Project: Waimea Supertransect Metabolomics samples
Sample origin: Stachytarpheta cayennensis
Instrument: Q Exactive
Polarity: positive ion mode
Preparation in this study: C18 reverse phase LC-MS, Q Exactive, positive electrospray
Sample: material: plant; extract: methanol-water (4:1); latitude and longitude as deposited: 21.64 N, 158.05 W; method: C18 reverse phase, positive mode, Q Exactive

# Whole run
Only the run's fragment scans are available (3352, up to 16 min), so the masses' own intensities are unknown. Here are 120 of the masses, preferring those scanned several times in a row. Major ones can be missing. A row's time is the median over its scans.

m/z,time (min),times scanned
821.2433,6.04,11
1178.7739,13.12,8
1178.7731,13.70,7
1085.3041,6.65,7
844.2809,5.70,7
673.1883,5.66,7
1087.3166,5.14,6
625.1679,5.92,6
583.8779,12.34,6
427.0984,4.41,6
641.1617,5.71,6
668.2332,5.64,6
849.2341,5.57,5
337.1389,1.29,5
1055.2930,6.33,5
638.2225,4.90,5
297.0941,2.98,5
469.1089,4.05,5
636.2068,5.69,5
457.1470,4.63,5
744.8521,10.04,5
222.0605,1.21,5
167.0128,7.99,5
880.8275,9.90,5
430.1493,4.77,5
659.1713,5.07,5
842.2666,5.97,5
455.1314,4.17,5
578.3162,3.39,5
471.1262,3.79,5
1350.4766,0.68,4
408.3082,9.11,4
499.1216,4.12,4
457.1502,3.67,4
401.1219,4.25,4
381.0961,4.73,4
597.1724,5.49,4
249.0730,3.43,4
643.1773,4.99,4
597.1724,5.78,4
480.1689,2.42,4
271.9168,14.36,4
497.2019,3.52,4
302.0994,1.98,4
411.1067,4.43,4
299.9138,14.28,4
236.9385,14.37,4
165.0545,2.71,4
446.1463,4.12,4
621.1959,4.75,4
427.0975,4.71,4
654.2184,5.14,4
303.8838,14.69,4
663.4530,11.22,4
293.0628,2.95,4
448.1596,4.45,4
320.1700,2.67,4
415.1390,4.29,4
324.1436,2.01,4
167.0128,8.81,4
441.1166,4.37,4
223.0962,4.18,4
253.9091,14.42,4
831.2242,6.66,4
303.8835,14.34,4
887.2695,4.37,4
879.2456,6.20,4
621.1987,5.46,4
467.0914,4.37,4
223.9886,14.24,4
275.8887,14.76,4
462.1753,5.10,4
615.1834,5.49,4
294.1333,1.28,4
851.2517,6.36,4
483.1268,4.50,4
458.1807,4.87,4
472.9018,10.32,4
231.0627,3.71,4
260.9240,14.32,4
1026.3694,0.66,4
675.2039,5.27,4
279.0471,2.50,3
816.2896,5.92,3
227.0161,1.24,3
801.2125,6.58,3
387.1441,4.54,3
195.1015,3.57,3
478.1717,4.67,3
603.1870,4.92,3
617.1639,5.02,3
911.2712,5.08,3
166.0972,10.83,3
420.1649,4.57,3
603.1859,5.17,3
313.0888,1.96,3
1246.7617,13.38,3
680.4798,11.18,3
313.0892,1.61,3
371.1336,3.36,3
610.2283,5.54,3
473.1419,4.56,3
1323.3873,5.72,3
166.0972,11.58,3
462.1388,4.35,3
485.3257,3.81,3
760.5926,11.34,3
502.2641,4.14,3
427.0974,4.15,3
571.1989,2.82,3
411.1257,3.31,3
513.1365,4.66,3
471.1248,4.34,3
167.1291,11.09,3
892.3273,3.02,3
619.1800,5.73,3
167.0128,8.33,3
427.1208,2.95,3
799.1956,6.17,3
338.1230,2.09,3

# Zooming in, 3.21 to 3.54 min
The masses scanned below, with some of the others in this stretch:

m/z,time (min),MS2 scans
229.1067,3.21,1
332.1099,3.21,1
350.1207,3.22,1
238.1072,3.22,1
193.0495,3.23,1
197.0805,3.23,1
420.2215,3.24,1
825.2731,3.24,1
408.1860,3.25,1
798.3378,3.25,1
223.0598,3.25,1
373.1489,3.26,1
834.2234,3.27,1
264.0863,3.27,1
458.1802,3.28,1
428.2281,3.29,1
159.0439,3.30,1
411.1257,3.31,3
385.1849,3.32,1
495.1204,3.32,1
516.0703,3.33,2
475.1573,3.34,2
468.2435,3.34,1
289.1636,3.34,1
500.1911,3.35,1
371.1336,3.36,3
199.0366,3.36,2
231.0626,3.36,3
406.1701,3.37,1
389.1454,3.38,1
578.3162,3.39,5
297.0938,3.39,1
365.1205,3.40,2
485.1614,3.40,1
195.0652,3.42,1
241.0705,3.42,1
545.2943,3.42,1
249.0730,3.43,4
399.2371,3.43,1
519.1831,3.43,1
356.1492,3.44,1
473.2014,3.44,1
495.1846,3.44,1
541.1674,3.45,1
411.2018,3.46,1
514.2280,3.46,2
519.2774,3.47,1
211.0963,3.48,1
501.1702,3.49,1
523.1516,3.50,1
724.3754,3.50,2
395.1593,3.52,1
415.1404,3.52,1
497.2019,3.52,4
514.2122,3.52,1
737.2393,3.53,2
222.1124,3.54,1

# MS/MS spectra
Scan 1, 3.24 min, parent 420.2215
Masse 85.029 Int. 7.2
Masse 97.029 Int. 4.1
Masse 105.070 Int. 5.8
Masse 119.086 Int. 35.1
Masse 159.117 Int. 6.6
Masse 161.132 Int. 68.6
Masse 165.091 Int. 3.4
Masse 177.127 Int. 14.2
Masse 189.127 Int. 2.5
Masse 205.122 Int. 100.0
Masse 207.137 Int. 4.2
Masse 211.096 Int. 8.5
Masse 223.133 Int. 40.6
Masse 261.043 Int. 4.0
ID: Likely formula C19H30O9 ([M+NH4]+, ion C19H34NO9+). Confidence 0.91.
Peak formulas, by exact mass: m/z 85.029 C4H5O2+; m/z 97.029 C5H5O2+; m/z 105.070 C8H9+; m/z 119.086 C9H11+; m/z 159.117 C12H15+; m/z 161.132 C12H17+; m/z 177.127 C12H17O+; m/z 205.122 C13H17O2+; m/z 211.096 C11H15O4+; m/z 223.133 C13H19O3+

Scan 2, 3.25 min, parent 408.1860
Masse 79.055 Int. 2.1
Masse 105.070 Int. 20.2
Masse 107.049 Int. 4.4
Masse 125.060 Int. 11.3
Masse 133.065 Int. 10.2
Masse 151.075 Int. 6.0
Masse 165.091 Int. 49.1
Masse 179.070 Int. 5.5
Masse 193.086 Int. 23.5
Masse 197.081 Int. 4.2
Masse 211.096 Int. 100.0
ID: Likely formula C17H26O10 ([M+NH4]+, ion C17H30NO10+). Confidence 1.00. Class: Prenol lipids.
Peak formulas, by exact mass: m/z 105.070 C8H9+; m/z 107.049 C7H7O+; m/z 125.060 C7H9O2+; m/z 133.065 C9H9O+; m/z 151.075 C9H11O2+; m/z 165.091 C10H13O2+; m/z 179.070 C10H11O3+; m/z 193.086 C11H13O3+; m/z 197.081 C10H13O4+; m/z 211.096 C11H15O4+
Candidates for C17H26O10 [M+NH4]+, with the chance of each: 13% Mussaenoside, COC(=O)C1=COC(OC2OC(CO)C(O)C(O)C2O)C2C1CCC2(C)O; 9% COC(=O)C1COC(OC2OC(CO)C(O)C(O)C2O)C2C(CO)=CCC12; 78% other

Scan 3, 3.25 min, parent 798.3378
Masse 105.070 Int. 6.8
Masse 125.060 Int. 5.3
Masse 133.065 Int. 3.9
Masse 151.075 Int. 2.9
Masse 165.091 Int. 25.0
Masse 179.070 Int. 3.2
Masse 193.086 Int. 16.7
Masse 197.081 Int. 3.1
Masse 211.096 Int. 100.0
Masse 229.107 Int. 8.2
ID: Comes out with scan 2, and together they fit one molecule, C17H26O10, as [M+NH4]+ there and [2M+NH4]+ here. From this scan alone: By mass alone: 125.060 C7H9O2+, 105.070 C8H9+. No formula scored well. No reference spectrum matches.

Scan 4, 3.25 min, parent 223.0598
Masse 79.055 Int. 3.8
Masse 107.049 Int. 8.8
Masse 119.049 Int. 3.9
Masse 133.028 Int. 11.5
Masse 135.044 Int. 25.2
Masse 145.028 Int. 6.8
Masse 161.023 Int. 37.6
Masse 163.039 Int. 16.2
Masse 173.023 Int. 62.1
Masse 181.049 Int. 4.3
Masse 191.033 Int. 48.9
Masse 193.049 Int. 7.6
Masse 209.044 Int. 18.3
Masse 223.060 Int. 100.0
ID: The ion is C11H11O5+. Confidence 1.00.
Peak formulas, by exact mass: m/z 79.055 C6H7+; m/z 107.049 C7H7O+; m/z 119.049 C8H7O+; m/z 133.028 C8H5O2+; m/z 135.044 C8H7O2+; m/z 145.028 C9H5O2+; m/z 161.023 C9H5O3+; m/z 163.039 C9H7O3+; m/z 181.049 C9H9O4+; m/z 191.033 C10H7O4+; m/z 193.049 C10H9O4+; m/z 209.044 C10H9O5+; m/z 223.060 C11H11O5+ (precursor)

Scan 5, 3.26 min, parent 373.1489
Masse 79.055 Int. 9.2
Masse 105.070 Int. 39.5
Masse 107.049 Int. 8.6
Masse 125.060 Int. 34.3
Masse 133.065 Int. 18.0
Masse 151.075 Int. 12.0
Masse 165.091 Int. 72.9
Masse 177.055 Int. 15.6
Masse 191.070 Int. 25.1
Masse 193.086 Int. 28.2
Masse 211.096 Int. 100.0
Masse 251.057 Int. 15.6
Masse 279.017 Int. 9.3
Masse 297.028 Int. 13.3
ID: Likely formula C17H24O9 ([M+H]+, ion C17H25O9+). Confidence 0.71.
Peak formulas, by exact mass: m/z 79.055 C6H7+; m/z 105.070 C8H9+; m/z 107.049 C7H7O+; m/z 125.060 C7H9O2+; m/z 133.065 C9H9O+; m/z 151.075 C9H11O2+; m/z 165.091 C10H13O2+; m/z 177.055 C10H9O3+; m/z 191.070 C11H11O3+; m/z 193.086 C11H13O3+; m/z 211.096 C11H15O4+

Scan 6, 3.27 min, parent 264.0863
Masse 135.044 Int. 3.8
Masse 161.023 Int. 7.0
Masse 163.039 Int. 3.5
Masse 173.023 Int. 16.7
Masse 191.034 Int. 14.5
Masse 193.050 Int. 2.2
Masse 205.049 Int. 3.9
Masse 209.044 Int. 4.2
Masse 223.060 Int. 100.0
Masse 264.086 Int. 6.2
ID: The ion is C13H14NO5+. This ion alone may not settle the call. Confidence 0.98.
Peak formulas, by exact mass: m/z 161.023 C9H5O3+; m/z 191.034 C10H7O4+; m/z 209.044 C10H9O5+; m/z 223.060 C11H11O5+; m/z 264.086 C13H14NO5+ (precursor)

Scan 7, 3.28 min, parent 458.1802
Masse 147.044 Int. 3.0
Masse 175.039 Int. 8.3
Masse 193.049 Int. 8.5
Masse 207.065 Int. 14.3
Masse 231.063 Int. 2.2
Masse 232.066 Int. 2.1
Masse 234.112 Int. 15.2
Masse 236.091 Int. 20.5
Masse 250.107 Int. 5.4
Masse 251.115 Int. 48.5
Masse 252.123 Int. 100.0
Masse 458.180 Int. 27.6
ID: Ion formula probably C24H28NO8+. This scan alone may not settle the call. Confidence 0.70.
Peak formulas, by exact mass: m/z 175.039 C10H7O3+; m/z 193.049 C10H9O4+; m/z 207.065 C11H11O4+; m/z 234.112 C13H16NO3+; m/z 236.091 C12H14NO4+; m/z 251.115 C13H17NO4+•; m/z 252.123 C13H18NO4+; m/z 458.180 C24H28NO8+ (precursor)

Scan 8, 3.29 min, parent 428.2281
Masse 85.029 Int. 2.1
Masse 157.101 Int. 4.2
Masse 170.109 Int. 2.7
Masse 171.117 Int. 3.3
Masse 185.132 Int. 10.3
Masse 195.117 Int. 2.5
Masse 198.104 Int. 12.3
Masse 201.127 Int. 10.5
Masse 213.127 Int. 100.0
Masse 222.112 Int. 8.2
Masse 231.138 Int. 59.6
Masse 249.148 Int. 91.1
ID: [M+NH4]+ of C21H30O8; a weak lead is Pteroside D, Cc1cc2c(c(C)c1CCOC1OC(CO)C(O)C(O)C1O)C(=O)C(C)(C)C2O or something close to it. Confidence 0.50.
Peak formulas, by exact mass: m/z 157.101 C12H13+; m/z 185.132 C14H17+; m/z 198.104 C14H14O+•; m/z 201.127 C14H17O+; m/z 213.127 C15H17O+; m/z 222.112 C12H16NO3+; m/z 231.138 C15H19O2+; m/z 249.148 C15H21O3+
Candidates for C21H30O8 [M+NH4]+, with the chance of each: 31% Pteroside D, Cc1cc2c(c(C)c1CCOC1OC(CO)C(O)C(O)C1O)C(=O)C(C)(C)C2O; 24% Pteroside A, Cc1cc2c(c(C)c1CCOC1OC(CO)C(O)C(O)C1O)C(=O)C(C)(CO)C2; 4% Cc1cc2c(c(CO)c1CCOC1OC(CO)C(O)C(O)C1O)C(=O)C(C)C2C; 41% other

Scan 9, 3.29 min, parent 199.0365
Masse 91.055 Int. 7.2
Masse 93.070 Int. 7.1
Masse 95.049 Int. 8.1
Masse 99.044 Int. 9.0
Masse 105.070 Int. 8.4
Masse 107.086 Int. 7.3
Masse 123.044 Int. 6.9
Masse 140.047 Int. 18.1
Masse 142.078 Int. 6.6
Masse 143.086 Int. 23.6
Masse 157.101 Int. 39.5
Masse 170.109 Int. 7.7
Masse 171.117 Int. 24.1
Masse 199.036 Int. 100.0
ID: Ion formula probably C10H8NaO3+. Possibly formed in the source.

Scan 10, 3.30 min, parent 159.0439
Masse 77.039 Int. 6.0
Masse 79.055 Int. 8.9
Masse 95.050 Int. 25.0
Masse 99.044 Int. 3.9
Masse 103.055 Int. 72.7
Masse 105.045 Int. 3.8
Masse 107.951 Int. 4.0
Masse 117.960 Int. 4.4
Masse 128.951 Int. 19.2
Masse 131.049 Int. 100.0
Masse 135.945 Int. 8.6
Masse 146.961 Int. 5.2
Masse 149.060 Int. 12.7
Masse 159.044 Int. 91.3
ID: Ion formula probably C10H7O2+. Confidence 0.76.
Peak formulas, by exact mass: m/z 77.039 C6H5+; m/z 103.055 C8H7+; m/z 131.049 C9H7O+; m/z 159.044 C10H7O2+ (precursor)

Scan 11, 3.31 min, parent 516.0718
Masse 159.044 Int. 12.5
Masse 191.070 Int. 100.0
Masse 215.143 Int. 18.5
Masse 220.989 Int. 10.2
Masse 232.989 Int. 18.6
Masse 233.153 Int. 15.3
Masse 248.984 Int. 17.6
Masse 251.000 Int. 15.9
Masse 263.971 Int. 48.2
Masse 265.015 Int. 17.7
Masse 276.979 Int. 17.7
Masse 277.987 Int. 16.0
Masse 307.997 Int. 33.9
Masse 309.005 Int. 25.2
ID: Likely metal adduct ion. Confidence 0.53.

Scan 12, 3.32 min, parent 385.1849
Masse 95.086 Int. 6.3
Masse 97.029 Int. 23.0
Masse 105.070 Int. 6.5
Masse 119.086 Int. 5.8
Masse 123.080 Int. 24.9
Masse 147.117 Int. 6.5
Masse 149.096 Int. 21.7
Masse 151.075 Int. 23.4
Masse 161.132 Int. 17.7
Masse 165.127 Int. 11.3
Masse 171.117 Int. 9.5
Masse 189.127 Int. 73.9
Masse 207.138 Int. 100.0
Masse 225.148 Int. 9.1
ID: Likely formula C19H28O8 ([M+H]+, ion C19H29O8+). Confidence 0.75.
Peak formulas, by exact mass: m/z 95.086 C7H11+; m/z 97.029 C5H5O2+; m/z 105.070 C8H9+; m/z 119.086 C9H11+; m/z 123.080 C8H11O+; m/z 147.117 C11H15+; m/z 149.096 C10H13O+; m/z 151.075 C9H11O2+; m/z 161.132 C12H17+; m/z 165.127 C11H17O+; m/z 171.117 C13H15+; m/z 189.127 C13H17O+; m/z 207.138 C13H19O2+; m/z 225.148 C13H21O3+

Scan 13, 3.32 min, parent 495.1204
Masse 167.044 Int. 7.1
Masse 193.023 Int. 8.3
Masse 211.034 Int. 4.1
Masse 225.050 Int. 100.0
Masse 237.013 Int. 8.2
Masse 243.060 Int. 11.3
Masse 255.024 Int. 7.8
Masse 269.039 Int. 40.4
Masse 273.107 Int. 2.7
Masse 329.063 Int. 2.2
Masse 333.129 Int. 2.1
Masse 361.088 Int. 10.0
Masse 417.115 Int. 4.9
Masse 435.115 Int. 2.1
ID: Ranked ion formulas (unconfirmed): C17H27N4O9S2+ 0.09. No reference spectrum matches.

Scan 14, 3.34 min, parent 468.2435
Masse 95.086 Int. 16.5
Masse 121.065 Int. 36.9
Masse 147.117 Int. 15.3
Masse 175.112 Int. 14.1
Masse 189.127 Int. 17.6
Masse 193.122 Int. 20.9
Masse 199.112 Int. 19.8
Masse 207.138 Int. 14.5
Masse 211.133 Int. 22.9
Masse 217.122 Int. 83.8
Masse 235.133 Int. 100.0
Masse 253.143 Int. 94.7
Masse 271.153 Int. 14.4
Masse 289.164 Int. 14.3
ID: Likely formula C20H34O11 ([M+NH4]+, ion C20H38NO11+). Confidence 0.99.
Peak formulas, by exact mass: m/z 95.086 C7H11+; m/z 121.065 C8H9O+; m/z 147.117 C11H15+; m/z 175.112 C12H15O+; m/z 189.127 C13H17O+; m/z 193.122 C12H17O2+; m/z 199.112 C14H15O+; m/z 207.138 C13H19O2+; m/z 211.133 C12H19O3+; m/z 217.122 C14H17O2+; m/z 235.133 C14H19O3+; m/z 253.143 C14H21O4+; m/z 289.164 C14H25O6+

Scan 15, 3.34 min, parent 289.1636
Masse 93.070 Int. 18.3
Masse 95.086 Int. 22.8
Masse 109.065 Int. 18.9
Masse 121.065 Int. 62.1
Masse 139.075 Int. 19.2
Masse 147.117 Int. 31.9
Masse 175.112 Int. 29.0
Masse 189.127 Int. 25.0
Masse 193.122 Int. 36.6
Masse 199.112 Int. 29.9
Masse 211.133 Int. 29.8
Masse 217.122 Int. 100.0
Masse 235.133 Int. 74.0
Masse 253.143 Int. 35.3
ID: Likely formula C14H24O6 ([M+H]+, ion C14H25O6+). Confidence 0.99.
Peak formulas, by exact mass: m/z 93.070 C7H9+; m/z 95.086 C7H11+; m/z 109.065 C7H9O+; m/z 121.065 C8H9O+; m/z 139.075 C8H11O2+; m/z 147.117 C11H15+; m/z 175.112 C12H15O+; m/z 189.127 C13H17O+; m/z 193.122 C12H17O2+; m/z 199.112 C14H15O+; m/z 211.133 C12H19O3+; m/z 217.122 C14H17O2+; m/z 235.133 C14H19O3+; m/z 253.143 C14H21O4+
Candidates for C14H24O6 [M+H]+, with the chance of each: 30% 3,10-dihydroxy-4,9-dimethyldodec-6-enedioic acid, CC(CC=CCC(C)C(O)CC(=O)O)C(O)CC(=O)O; 70% other

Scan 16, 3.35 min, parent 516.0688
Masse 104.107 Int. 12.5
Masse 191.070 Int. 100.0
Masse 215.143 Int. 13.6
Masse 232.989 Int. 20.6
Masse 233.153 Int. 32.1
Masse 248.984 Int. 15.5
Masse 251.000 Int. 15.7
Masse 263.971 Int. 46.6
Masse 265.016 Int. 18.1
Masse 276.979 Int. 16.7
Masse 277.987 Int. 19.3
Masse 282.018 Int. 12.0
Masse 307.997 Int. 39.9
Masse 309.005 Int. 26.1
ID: Likely metal adduct ion. Confidence 0.53.

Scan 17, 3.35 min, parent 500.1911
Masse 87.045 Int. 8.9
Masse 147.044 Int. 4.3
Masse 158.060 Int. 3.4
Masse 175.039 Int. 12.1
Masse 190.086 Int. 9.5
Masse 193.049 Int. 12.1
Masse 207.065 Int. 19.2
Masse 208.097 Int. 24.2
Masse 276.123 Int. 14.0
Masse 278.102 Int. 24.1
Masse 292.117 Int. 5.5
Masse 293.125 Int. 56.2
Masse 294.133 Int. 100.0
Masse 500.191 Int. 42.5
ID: The ion is best explained as C26H30NO9+.
Peak formulas, by exact mass: m/z 87.045 C4H7O2+; m/z 147.044 C9H7O2+; m/z 175.039 C10H7O3+; m/z 190.086 C11H12NO2+; m/z 193.049 C10H9O4+; m/z 207.065 C11H11O4+; m/z 208.097 C11H14NO3+; m/z 276.123 C15H18NO4+; m/z 278.102 C14H16NO5+; m/z 292.117 C15H18NO5+; m/z 293.125 C15H19NO5+•; m/z 294.133 C15H20NO5+; m/z 500.191 C26H30NO9+ (precursor)

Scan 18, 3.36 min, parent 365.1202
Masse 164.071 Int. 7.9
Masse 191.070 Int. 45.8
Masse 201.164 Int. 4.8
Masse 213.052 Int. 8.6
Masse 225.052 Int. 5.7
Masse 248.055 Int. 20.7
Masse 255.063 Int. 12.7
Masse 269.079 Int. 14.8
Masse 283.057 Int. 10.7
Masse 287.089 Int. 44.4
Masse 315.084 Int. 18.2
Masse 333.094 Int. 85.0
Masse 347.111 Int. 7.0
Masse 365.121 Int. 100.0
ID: Ion formula probably C16H22NaO8+. Confidence 0.63.
Peak formulas, by exact mass: m/z 191.070 C11H11O3+; m/z 213.052 C11H10NaO3+; m/z 287.089 C14H16NaO5+; m/z 333.094 C15H18NaO7+; m/z 347.111 C16H20NaO7+; m/z 365.121 C16H22NaO8+ (precursor)

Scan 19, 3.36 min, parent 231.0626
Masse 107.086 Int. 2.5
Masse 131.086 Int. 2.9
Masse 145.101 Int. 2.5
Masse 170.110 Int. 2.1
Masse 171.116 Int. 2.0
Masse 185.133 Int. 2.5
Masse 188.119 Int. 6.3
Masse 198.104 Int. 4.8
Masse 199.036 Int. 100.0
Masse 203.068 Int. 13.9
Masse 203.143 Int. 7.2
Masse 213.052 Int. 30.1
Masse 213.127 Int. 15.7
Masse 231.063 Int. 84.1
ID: Ion formula probably C11H12NaO4+. Confidence 0.67.
Peak formulas, by exact mass: m/z 199.036 C10H8NaO3+; m/z 203.068 C10H12NaO3+; m/z 213.052 C11H10NaO3+; m/z 231.063 C11H12NaO4+ (precursor)

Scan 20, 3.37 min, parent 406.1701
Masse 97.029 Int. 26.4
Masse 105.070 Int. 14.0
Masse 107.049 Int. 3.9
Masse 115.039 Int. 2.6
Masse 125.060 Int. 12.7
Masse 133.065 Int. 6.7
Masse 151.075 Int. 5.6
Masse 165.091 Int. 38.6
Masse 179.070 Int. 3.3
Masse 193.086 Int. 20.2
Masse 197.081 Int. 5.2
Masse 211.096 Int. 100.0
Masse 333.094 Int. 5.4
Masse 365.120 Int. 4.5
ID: Likely formula C17H24O10 ([M+NH4]+, ion C17H28NO10+). Confidence 0.98. Class: Prenol lipids.
Peak formulas, by exact mass: m/z 97.029 C5H5O2+; m/z 105.070 C8H9+; m/z 125.060 C7H9O2+; m/z 133.065 C9H9O+; m/z 151.075 C9H11O2+; m/z 165.091 C10H13O2+; m/z 193.086 C11H13O3+; m/z 197.081 C10H13O4+; m/z 211.096 C11H15O4+

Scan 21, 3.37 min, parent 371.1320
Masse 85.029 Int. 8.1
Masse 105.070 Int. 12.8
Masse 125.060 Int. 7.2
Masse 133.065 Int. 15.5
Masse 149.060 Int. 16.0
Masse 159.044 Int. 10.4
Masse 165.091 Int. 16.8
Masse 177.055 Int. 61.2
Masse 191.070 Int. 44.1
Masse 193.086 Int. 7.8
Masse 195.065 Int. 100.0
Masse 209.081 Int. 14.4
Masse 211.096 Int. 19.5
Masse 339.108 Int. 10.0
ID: The ion is C17H23O9+. Confidence 1.00.
Peak formulas, by exact mass: m/z 85.029 C4H5O2+; m/z 105.070 C8H9+; m/z 125.060 C7H9O2+; m/z 133.065 C9H9O+; m/z 149.060 C9H9O2+; m/z 159.044 C10H7O2+; m/z 165.091 C10H13O2+; m/z 177.055 C10H9O3+; m/z 191.070 C11H11O3+; m/z 193.086 C11H13O3+; m/z 195.065 C10H11O4+; m/z 209.081 C11H13O4+; m/z 211.096 C11H15O4+; m/z 339.108 C16H19O8+

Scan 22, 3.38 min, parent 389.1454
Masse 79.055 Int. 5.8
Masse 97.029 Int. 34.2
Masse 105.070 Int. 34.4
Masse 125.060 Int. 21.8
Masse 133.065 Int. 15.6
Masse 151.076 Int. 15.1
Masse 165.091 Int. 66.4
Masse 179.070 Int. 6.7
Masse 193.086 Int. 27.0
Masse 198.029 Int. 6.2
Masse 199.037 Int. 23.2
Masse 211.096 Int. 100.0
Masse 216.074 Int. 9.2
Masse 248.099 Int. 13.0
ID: Likely formula C17H24O10 ([M+H]+, ion C17H25O10+). Confidence 0.85.
Peak formulas, by exact mass: m/z 79.055 C6H7+; m/z 97.029 C5H5O2+; m/z 105.070 C8H9+; m/z 125.060 C7H9O2+; m/z 133.065 C9H9O+; m/z 151.076 C9H11O2+; m/z 165.091 C10H13O2+; m/z 179.070 C10H11O3+; m/z 193.086 C11H13O3+; m/z 211.096 C11H15O4+

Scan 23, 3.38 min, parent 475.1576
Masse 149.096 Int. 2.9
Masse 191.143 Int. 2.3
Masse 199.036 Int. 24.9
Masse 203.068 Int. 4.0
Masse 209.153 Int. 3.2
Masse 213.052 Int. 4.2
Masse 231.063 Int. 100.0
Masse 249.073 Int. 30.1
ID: The ion is C22H28NaO10+. Confidence 0.98.
Peak formulas, by exact mass: m/z 199.036 C10H8NaO3+; m/z 213.052 C11H10NaO3+; m/z 231.063 C11H12NaO4+; m/z 249.073 C11H14NaO5+

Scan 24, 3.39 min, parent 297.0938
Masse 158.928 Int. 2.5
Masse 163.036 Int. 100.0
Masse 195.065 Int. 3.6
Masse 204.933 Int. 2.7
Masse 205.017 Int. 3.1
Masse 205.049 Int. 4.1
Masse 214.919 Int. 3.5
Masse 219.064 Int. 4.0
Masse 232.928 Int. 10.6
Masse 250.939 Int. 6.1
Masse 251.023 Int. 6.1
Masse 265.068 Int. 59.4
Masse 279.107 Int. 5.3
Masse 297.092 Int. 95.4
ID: Losses from the precursor: CH4O to 265.068. No formula scored well. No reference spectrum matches.

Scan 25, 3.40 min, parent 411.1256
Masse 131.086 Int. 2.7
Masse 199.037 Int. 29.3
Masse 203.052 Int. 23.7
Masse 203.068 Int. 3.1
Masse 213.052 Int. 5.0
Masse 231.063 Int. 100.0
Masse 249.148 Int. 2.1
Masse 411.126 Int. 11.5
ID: Elutes with scan 20, and the two masses fit one molecule, C17H24O10, as [M+NH4]+ there and [M+Na]+ here. The ion is then C17H24NaO10+.
Peak formulas, by exact mass: m/z 199.037 C10H8NaO3+; m/z 203.052 C6H12NaO6+; m/z 213.052 C11H10NaO3+; m/z 231.063 C11H12NaO4+; m/z 411.126 C17H24NaO10+ (precursor)
Candidates for C17H24O10 [M+Na]+, with the chance of each: 10% COC(=O)C1=COC(OC2OC(CO)C(O)C(O)C2O)C2C1=CCC2(C)O; 90% other

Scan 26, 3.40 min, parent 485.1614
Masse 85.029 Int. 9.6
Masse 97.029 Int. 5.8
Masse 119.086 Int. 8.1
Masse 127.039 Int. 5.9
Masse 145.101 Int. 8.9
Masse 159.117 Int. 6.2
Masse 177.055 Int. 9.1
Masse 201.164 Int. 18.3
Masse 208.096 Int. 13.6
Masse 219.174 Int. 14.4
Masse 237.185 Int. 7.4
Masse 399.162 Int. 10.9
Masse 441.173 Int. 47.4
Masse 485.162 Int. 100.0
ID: Likely formula C20H30O12 ([M+Na]+, ion C20H30NaO12+). Confidence 0.92.
Peak formulas, by exact mass: m/z 85.029 C4H5O2+; m/z 97.029 C5H5O2+; m/z 119.086 C9H11+; m/z 127.039 C6H7O3+; m/z 145.101 C11H13+; m/z 159.117 C12H15+; m/z 177.055 C10H9O3+; m/z 201.164 C15H21+; m/z 219.174 C15H23O+; m/z 237.185 C15H25O2+; m/z 399.162 C17H28NaO9+; m/z 441.173 C19H30NaO10+; m/z 485.162 C20H30NaO12+ (precursor)

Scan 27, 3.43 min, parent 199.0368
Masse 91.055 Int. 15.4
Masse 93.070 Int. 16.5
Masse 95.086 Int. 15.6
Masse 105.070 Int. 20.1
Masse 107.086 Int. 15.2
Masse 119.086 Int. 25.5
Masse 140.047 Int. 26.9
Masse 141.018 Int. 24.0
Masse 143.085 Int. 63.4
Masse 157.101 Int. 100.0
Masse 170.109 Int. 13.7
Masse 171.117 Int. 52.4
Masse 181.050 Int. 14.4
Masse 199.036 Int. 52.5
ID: Ion formula probably C10H8NaO3+. Possibly formed in the source.

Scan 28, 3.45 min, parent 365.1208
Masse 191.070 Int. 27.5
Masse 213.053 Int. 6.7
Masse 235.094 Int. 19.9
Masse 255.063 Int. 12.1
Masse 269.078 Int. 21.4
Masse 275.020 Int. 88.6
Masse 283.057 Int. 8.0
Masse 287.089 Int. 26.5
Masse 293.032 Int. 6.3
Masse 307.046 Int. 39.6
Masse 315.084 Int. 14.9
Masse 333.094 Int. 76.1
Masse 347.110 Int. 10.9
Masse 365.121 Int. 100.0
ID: Losses from the precursor: H2O to 347.110, CH4O to 333.094. No formula scored well. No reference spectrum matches.

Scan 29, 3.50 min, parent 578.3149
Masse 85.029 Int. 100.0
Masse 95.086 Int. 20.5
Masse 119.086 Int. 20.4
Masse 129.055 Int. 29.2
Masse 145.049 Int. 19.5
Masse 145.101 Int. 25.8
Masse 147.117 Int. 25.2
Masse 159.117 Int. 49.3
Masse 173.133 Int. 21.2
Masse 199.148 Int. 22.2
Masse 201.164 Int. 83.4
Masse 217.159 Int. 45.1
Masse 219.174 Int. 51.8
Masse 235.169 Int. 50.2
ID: Likely formula C27H44O12 ([M+NH4]+, ion C27H48NO12+). Confidence 0.99.
Peak formulas, by exact mass: m/z 85.029 C4H5O2+; m/z 95.086 C7H11+; m/z 119.086 C9H11+; m/z 129.055 C6H9O3+; m/z 145.049 C6H9O4+; m/z 145.101 C11H13+; m/z 147.117 C11H15+; m/z 159.117 C12H15+; m/z 173.133 C13H17+; m/z 199.148 C15H19+; m/z 201.164 C15H21+; m/z 217.159 C15H21O+; m/z 219.174 C15H23O+; m/z 235.169 C15H23O2+

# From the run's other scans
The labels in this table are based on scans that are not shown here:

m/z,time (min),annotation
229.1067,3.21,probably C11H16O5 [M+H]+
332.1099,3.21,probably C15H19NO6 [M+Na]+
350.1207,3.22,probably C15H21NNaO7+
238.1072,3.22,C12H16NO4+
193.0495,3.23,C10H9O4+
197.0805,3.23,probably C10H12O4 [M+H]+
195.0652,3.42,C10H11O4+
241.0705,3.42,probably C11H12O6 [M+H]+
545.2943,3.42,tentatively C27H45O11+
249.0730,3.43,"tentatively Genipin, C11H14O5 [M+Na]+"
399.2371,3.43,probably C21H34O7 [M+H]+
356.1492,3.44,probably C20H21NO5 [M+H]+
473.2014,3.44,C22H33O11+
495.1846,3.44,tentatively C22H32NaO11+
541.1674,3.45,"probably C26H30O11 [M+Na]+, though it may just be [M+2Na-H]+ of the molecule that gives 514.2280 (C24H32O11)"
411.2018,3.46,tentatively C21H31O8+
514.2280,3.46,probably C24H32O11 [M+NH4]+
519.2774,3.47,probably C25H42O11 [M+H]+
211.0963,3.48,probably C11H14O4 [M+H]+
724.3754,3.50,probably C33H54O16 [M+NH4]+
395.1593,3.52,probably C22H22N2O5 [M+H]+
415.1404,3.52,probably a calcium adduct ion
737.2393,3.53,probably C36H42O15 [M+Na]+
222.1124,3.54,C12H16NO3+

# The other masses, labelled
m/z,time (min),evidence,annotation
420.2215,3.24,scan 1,probably C19H30O9 [M+NH4]+
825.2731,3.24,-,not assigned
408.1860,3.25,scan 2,probably C17H26O10 [M+NH4]+
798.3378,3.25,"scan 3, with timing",probably [2M+NH4]+ of the molecule that gives 408.1860 (C17H26O10)
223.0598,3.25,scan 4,C11H11O5+
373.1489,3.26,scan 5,probably C17H24O9 [M+H]+
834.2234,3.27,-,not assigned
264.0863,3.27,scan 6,probably C13H14NO5+
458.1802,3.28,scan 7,tentatively C24H28NO8+
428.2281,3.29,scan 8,"tentatively Pteroside D or an isomer, C21H30O8 [M+NH4]+"
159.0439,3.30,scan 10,tentatively C10H7O2+
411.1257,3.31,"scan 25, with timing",probably [M+Na]+ of the molecule that gives 389.1454 (C17H24O10)
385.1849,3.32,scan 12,probably C19H28O8 [M+H]+
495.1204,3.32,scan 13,not assigned
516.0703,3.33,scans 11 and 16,probably a metal adduct ion
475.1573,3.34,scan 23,C22H28NaO10+
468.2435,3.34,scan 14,probably C20H34O11 [M+NH4]+
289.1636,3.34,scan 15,probably C14H24O6 [M+H]+
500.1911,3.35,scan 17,C26H30NO9+
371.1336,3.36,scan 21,C17H23O9+
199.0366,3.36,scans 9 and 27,tentatively C10H8NaO3+
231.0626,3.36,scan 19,tentatively C11H12NaO4+
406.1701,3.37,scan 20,probably C17H24O10 [M+NH4]+
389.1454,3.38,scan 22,probably C17H24O10 [M+H]+
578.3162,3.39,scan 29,probably C27H44O12 [M+NH4]+
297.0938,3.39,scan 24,not assigned
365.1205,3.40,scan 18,tentatively C16H22NaO8+
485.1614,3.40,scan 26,probably C20H30O12 [M+Na]+
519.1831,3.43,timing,probably [M+Na]+ of the molecule that gives 514.2280 (C24H32O11)
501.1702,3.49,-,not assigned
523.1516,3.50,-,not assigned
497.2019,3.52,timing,probably [M+H]+ of the molecule that gives 514.2280 (C24H32O11)
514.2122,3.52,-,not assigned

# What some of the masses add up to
- At 3.25 min, 2 masses probably come from one molecule, C17H26O10: 408.1860 [M+NH4]+ and 798.3378 [2M+NH4]+.
- At 3.38 min, 2 masses probably come from one molecule, C17H24O10: 389.1454 [M+H]+ and 411.1257 [M+Na]+.
- At 3.46 min, 3 masses probably come from one molecule, C24H32O11: 514.2280 [M+NH4]+, 497.2019 [M+H]+ and 519.1831 [M+Na]+.